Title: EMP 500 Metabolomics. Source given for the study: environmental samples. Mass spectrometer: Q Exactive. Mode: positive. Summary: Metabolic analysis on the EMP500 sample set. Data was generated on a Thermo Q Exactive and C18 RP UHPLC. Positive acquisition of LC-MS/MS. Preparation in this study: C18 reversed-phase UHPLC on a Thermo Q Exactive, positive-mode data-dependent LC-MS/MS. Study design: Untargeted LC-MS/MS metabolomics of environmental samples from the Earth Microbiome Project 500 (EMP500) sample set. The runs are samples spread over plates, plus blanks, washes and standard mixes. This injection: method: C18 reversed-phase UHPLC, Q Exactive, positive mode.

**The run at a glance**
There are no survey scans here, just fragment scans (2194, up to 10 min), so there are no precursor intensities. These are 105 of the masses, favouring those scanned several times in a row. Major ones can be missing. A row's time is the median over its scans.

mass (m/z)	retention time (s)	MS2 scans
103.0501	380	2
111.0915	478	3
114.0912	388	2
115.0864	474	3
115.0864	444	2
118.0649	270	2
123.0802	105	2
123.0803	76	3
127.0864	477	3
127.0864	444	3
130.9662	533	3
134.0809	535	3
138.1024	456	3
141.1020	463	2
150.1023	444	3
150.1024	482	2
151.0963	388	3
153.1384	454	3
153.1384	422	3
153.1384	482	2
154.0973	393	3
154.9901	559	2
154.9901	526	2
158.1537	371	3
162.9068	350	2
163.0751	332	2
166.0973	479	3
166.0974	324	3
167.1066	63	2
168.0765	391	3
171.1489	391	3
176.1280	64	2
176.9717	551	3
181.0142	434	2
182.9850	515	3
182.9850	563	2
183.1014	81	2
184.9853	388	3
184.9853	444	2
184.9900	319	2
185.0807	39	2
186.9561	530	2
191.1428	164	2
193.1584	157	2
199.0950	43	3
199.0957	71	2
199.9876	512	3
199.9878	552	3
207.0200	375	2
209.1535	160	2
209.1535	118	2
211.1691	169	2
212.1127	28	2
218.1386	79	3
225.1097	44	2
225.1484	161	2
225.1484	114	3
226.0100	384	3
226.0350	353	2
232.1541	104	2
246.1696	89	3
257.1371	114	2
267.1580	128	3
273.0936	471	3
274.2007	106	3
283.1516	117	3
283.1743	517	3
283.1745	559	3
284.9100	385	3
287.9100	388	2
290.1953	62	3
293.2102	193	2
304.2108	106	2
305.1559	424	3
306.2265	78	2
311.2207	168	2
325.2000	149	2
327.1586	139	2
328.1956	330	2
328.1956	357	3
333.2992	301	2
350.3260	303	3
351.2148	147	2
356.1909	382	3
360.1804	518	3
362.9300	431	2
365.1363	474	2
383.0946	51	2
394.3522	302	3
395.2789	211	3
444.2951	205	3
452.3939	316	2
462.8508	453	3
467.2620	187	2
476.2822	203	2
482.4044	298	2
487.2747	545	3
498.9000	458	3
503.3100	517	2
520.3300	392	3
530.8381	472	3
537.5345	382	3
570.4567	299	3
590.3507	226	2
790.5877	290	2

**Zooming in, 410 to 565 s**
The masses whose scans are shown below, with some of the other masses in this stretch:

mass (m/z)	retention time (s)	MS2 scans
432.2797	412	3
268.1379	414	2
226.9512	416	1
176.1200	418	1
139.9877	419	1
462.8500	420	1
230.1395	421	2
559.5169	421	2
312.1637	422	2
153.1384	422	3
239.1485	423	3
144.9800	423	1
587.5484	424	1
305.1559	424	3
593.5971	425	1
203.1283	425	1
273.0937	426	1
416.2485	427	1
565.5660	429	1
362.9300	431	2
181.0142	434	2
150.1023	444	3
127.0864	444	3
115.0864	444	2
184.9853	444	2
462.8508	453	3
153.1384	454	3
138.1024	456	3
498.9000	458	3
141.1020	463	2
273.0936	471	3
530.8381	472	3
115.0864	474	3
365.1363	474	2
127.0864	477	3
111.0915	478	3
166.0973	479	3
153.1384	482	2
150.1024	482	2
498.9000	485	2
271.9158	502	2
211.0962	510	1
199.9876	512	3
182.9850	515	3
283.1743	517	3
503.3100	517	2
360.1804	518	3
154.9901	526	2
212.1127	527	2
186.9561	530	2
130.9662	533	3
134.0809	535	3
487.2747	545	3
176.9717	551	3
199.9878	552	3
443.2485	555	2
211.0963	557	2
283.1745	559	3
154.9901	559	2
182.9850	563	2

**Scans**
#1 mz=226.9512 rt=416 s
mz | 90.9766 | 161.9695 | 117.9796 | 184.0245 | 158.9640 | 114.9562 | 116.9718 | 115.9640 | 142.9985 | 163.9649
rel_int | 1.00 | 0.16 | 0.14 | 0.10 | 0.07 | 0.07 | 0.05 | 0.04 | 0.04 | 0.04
Reads as salt cluster ion.

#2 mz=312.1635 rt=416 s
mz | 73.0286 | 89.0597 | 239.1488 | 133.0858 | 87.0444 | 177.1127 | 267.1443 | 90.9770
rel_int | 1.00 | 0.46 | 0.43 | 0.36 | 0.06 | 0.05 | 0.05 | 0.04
Ion C12H26NO8+, likely [M+NH4]+ of C12H22O8; structure open. Class: Carboxylic acids and derivatives.
Peak formulas, by exact mass: 73.0286 C3H5O2+ | 87.0444 C4H7O2+ | 89.0597 C4H9O2+ | 133.0858 C6H13O3+ | 177.1127 C8H17O4+ | 239.1488 C10H23O6+ (loss of C2H3NO2) | 267.1443 C11H23O7+ (loss of CH3NO)
Candidates for C12H22O8 [M+NH4]+, with the chance of each: 0.18 O=COCCOCCOCCOCCOCCOC=O (in silico) | 0.82 none of these

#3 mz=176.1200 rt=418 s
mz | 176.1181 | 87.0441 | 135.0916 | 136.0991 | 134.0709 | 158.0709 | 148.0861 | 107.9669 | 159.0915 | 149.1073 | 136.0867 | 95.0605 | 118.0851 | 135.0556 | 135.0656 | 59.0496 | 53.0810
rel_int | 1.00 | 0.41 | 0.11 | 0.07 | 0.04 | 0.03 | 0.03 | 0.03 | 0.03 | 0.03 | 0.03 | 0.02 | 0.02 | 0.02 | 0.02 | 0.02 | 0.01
Ion C10H14N3+, likely [M+H]+ of C10H13N3; structure open.

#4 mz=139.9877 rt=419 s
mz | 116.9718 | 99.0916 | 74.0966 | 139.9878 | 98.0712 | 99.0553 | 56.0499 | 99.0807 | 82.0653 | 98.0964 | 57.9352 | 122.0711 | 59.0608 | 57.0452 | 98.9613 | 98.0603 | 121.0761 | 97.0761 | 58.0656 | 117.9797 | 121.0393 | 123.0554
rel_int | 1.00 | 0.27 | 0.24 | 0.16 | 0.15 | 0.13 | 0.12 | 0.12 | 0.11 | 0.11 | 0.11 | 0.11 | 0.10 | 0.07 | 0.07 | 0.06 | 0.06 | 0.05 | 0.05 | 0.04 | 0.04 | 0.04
Likely nickel adduct ion: NiC4H6N2+.

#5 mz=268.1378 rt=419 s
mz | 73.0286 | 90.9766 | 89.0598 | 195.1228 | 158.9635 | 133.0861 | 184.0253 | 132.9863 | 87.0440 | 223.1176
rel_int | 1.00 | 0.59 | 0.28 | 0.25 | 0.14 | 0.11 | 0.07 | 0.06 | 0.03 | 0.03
Ion C10H22NO7+, likely [M+NH4]+ of C10H18O7; structure open. Class: Carboxylic acids and derivatives. A better scan would help confirm this.
Peak formulas, by exact mass: 73.0286 C3H5O2+ | 89.0598 C4H9O2+ | 133.0861 C6H13O3+ | 195.1228 C8H19O5+ (loss of C2H3NO2)
Candidates for C10H18O7 [M+NH4]+, with the chance of each: 0.36 2-[2-[2-(2-formyloxyethoxy)ethoxy]ethoxy]ethyl formate, O=COCCOCCOCCOCCOC=O | 0.05 O=CC(=O)OCCOCCOCCOCCO (in silico) | 0.59 none of these

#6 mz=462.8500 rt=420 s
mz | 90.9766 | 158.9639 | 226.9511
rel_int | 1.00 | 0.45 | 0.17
Likely salt cluster ion: C4H8O10Cl2Na6K+.

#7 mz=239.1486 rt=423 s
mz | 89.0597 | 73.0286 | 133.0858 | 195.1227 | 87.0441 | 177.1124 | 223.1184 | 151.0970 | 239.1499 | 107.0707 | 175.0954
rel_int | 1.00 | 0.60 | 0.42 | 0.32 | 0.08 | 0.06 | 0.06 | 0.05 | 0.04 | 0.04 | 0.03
Likely pentaethylene glycol, OCCOCCOCCOCCOCCO (C10H22O6, [M+H]+). Class: Organooxygen compounds.
Peak formulas, by exact mass: 73.0286 C3H5O2+ | 87.0441 C4H7O2+ | 89.0597 C4H9O2+ from *CCOCCO | 107.0707 C4H11O3+ from *OCCOCCO | 133.0858 C6H13O3+ from *CCOCCOCCO | 151.0970 C6H15O4+ from *OCCOCCOCCO | 177.1124 C8H17O4+ from *CCOCCOCCOCCO | 195.1227 C8H19O5+ (loss of C2H4O) | 223.1184 C9H19O6+ (loss of CH4) | 239.1499 C10H23O6+ precursor
Candidates for C10H22O6 [M+H]+, with the chance of each: 0.88 pentaethylene glycol, OCCOCCOCCOCCOCCO | 0.12 none of these

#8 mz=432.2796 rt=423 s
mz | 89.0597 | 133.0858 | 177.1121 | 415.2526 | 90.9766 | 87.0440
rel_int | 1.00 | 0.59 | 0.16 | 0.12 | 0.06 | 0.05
Likely Nonaethylene glycol, OCCOCCOCCOCCOCCOCCOCCOCCOCCO (C18H38O10, [M+NH4]+). Class: Organooxygen compounds.
Peak formulas, by exact mass: 87.0440 C4H7O2+ | 89.0597 C4H9O2+ from *CCOCCO | 133.0858 C6H13O3+ from *CCOCCOCCO | 177.1121 C8H17O4+ from *CCOCCOCCOCCO | 415.2526 C18H39O10+ (loss of NH3)
Candidates for C18H38O10 [M+NH4]+, with the chance of each: 0.88 Nonaethylene glycol, OCCOCCOCCOCCOCCOCCOCCOCCOCCO | 0.12 none of these

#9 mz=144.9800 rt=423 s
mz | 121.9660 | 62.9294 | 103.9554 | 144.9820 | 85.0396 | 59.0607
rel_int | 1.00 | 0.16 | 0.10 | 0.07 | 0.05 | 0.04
Reads as inorganic or metal-containing ion. A better scan would help confirm this.

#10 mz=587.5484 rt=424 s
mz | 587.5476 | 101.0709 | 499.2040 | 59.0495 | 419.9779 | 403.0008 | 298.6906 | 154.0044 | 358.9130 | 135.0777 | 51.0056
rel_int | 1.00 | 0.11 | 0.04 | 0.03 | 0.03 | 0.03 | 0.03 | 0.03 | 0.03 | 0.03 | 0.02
Reads as inorganic or metal-containing ion. A better scan would help confirm this.

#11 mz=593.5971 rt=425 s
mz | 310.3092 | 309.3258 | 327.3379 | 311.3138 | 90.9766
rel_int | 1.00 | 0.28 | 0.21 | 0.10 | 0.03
[M+H]+ of C38H76N2O2; probably CCCCCCCCCCCCCCCCCC(=O)NCCNC(=O)CCCCCCCCCCCCCCCCC or a near isomer. Class: Fatty Acyls.
Peak formulas, by exact mass: 309.3258 C20H41N2+ | 310.3092 C20H40NO+ | 327.3379 C20H43N2O+

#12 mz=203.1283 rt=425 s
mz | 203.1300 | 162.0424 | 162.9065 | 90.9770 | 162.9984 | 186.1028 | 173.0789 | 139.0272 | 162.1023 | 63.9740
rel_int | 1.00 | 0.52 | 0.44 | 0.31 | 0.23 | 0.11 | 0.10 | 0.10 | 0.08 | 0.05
Losses from the precursor: NH3 to 186.1028. By mass alone: 162.1023 C9H12N3+.

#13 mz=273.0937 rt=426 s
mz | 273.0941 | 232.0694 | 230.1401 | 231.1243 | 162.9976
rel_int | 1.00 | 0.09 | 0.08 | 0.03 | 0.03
Ion formula probably C10H18NaO7+. Another ion of the same compound would help confirm this.

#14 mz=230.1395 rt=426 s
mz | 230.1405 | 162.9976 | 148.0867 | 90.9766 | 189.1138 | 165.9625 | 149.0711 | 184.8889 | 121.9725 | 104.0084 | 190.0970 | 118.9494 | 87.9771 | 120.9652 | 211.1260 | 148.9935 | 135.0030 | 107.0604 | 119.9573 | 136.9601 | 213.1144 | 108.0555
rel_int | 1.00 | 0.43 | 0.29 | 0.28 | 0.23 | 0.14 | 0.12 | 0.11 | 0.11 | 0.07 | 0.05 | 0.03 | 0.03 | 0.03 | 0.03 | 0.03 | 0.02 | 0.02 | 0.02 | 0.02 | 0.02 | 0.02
Ion formula probably C12H16N5+. A better scan would help confirm this.

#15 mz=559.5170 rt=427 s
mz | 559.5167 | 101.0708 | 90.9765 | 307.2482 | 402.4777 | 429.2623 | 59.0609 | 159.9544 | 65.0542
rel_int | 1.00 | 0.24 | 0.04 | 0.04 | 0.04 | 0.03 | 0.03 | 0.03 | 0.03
[M+Na]+ of C34H68N2O2; a weak lead is N-[2-(hexadecanoylamino)ethyl]hexadecanamide, CCCCCCCCCCCCCCCC(=O)NCCNC(=O)CCCCCCCCCCCCCCC or something close to it. Class: Fatty Acyls. Another ion of the same compound would help confirm this.
Peak formulas, by exact mass: 59.0609 C2H7N2+ | 101.0708 C4H9N2O+ | 559.5167 C34H68N2NaO2+ precursor

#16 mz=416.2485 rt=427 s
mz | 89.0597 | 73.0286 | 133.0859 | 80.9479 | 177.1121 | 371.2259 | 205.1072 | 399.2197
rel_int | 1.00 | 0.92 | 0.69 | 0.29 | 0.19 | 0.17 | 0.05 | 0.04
Ion C17H38NO10+, likely [M+NH4]+ of C17H34O10; structure open. Class: Carboxylic acids and derivatives.
Peak formulas, by exact mass: 73.0286 C3H5O2+ | 89.0597 C4H9O2+ | 133.0859 C6H13O3+ | 177.1121 C8H17O4+ | 205.1072 C9H17O5+ | 371.2259 C16H35O9+ (loss of CH3NO)
Candidates for C17H34O10 [M+NH4]+, with the chance of each: 0.21 O=COCCOCCOCCOCCOCCOCCOCCOCCO (in silico) | 0.79 none of these

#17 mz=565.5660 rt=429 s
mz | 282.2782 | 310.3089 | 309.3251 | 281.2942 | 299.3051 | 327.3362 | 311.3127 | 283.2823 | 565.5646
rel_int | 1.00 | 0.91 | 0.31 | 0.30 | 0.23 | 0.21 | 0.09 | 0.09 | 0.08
[M+H]+ of C36H72N2O2; probably N-[2-(hexadecanoylamino)ethyl]octadecanamide, CCCCCCCCCCCCCCCCCC(=O)NCCNC(=O)CCCCCCCCCCCCCCC or a near isomer. Class: Fatty Acyls.
Peak formulas, by exact mass: 281.2942 C18H37N2+ | 282.2782 C18H36NO+ | 299.3051 C18H39N2O+ | 309.3251 C20H41N2+ | 310.3089 C20H40NO+ | 327.3362 C20H43N2O+ | 565.5646 C36H73N2O2+ precursor

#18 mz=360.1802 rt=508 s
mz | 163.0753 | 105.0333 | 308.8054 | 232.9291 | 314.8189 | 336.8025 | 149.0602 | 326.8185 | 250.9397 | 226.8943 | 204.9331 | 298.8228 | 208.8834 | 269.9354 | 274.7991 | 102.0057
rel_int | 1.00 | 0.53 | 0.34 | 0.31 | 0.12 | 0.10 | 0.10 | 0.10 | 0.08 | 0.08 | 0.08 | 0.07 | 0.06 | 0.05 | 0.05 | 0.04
The ion is C20H26NO5+.
Peak formulas, by exact mass: 105.0333 C7H5O+ | 149.0602 C9H9O2+ | 163.0753 C10H11O2+

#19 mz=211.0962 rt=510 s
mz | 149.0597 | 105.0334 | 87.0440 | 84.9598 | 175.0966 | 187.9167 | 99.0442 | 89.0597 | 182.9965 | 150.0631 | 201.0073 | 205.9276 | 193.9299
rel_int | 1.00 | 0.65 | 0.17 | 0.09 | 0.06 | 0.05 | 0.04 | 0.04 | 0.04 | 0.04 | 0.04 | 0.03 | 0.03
Ion C11H15O4+, likely [M+H]+ of C11H14O4; structure open. Class: Benzene and substituted derivatives.
Peak formulas, by exact mass: 87.0440 C4H7O2+ | 89.0597 C4H9O2+ | 99.0442 C5H7O2+ | 105.0334 C7H5O+ | 149.0597 C9H9O2+ (loss of C2H6O2)
Candidates for C11H14O4 [M+H]+, with the chance of each: 0.59 2-(2-Hydroxyethoxy)ethyl benzoate, O=C(OCCOCCO)c1ccccc1 | 0.41 none of these

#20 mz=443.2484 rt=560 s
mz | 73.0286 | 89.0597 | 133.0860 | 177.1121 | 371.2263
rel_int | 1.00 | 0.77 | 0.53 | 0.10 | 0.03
Ion C19H39O11+, likely [M+H]+ of C19H38O11; structure open.
Peak formulas, by exact mass: 73.0286 C3H5O2+ | 89.0597 C4H9O2+ | 133.0860 C6H13O3+ | 177.1121 C8H17O4+
Candidates for C19H38O11 [M+H]+, with the chance of each: 0.17 O=COCCOCCOCCOCCOCCOCCOCCOCCOCCO (in silico) | 0.05 O=C(O)CCOCCOCCOCCOCCOCCOCCOCCOCCO | 0.78 none of these

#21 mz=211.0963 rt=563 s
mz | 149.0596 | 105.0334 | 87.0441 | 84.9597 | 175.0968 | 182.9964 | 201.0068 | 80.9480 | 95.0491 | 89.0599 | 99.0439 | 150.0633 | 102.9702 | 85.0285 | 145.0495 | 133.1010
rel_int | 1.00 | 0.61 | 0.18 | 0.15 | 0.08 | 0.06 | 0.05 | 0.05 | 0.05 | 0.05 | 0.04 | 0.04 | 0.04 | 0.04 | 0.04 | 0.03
Ion C11H15O4+, likely [M+H]+ of C11H14O4; structure open. Class: Benzene and substituted derivatives.
Peak formulas, by exact mass: 87.0441 C4H7O2+ | 89.0599 C4H9O2+ | 95.0491 C6H7O+ | 99.0439 C5H7O2+ | 105.0334 C7H5O+ | 149.0596 C9H9O2+ (loss of C2H6O2)
Candidates for C11H14O4 [M+H]+, with the chance of each: 0.60 2-(2-Hydroxyethoxy)ethyl benzoate, O=C(OCCOCCO)c1ccccc1 | 0.40 none of these

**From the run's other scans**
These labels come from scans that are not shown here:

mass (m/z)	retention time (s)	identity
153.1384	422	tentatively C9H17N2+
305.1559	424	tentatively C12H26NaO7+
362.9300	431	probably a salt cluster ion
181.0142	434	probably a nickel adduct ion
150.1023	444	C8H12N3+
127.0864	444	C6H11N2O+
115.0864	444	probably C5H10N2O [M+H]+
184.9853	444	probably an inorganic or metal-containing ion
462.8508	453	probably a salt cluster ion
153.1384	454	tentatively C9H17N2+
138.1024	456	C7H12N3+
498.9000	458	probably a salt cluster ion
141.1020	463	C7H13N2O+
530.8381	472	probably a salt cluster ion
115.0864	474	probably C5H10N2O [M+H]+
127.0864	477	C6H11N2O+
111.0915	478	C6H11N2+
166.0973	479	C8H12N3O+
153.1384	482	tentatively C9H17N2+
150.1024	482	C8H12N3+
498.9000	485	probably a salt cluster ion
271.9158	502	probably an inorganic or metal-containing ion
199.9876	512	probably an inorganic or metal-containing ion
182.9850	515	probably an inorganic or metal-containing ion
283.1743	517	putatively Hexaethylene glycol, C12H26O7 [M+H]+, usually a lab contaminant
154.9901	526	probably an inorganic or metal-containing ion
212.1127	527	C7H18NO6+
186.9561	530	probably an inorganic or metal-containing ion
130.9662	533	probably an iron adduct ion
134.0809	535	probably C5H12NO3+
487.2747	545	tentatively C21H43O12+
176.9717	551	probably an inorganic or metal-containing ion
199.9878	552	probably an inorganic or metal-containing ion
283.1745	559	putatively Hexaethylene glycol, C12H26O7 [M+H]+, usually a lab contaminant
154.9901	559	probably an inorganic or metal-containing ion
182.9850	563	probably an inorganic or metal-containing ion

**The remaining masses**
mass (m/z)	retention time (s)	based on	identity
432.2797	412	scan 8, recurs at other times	likely Nonaethylene glycol, C18H38O10 [M+NH4]+, usually a lab contaminant (perhaps background, or a peak's tail)
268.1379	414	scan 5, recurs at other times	probably C10H18O7 [M+NH4]+ (perhaps background, or a peak's tail)
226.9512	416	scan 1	probably a salt cluster ion
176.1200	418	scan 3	probably C10H13N3 [M+H]+
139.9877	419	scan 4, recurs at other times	probably a nickel adduct ion (perhaps background, or a peak's tail)
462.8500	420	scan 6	probably a salt cluster ion
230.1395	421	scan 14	tentatively C12H16N5+
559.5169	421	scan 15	tentatively N-[2-(hexadecanoylamino)ethyl]hexadecanamide or an isomer, C34H68N2O2 [M+Na]+, usually a lab contaminant
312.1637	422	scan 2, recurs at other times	probably C12H22O8 [M+NH4]+ (perhaps background, or a peak's tail)
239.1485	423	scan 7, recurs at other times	likely pentaethylene glycol, C10H22O6 [M+H]+, usually a lab contaminant (perhaps background, or a peak's tail)
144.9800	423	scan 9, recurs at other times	probably an inorganic or metal-containing ion (perhaps background, or a peak's tail)
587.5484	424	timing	probably [M+Na]+ of the molecule that gives 565.5660 (likely N-[2-(hexadecanoylamino)ethyl]octadecanamide or an isomer), usually a lab contaminant
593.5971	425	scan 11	likely CCCCCCCCCCCCCCCCCC(=O)NCCNC(=O)CCCCCCCCCCCCCCCCC or an isomer, C38H76N2O2 [M+H]+, usually a lab contaminant
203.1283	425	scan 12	unknown
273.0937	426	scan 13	tentatively C10H18NaO7+
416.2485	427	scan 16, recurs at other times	probably C17H34O10 [M+NH4]+ (perhaps background, or a peak's tail)
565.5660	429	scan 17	likely N-[2-(hexadecanoylamino)ethyl]octadecanamide or an isomer, C36H72N2O2 [M+H]+, usually a lab contaminant
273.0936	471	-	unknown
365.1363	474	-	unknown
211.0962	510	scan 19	probably C11H14O4 [M+H]+
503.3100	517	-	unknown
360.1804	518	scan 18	C20H26NO5+
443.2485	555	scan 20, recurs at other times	probably C19H38O11 [M+H]+ (perhaps background, or a peak's tail)
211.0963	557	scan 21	probably C11H14O4 [M+H]+

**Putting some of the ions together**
- At 429 s, 2 masses probably come from one molecule, likely N-[2-(hexadecanoylamino)ethyl]octadecanamide or an isomer (C36H72N2O2), usually a lab contaminant: 565.5660 [M+H]+ and 587.5484 [M+Na]+.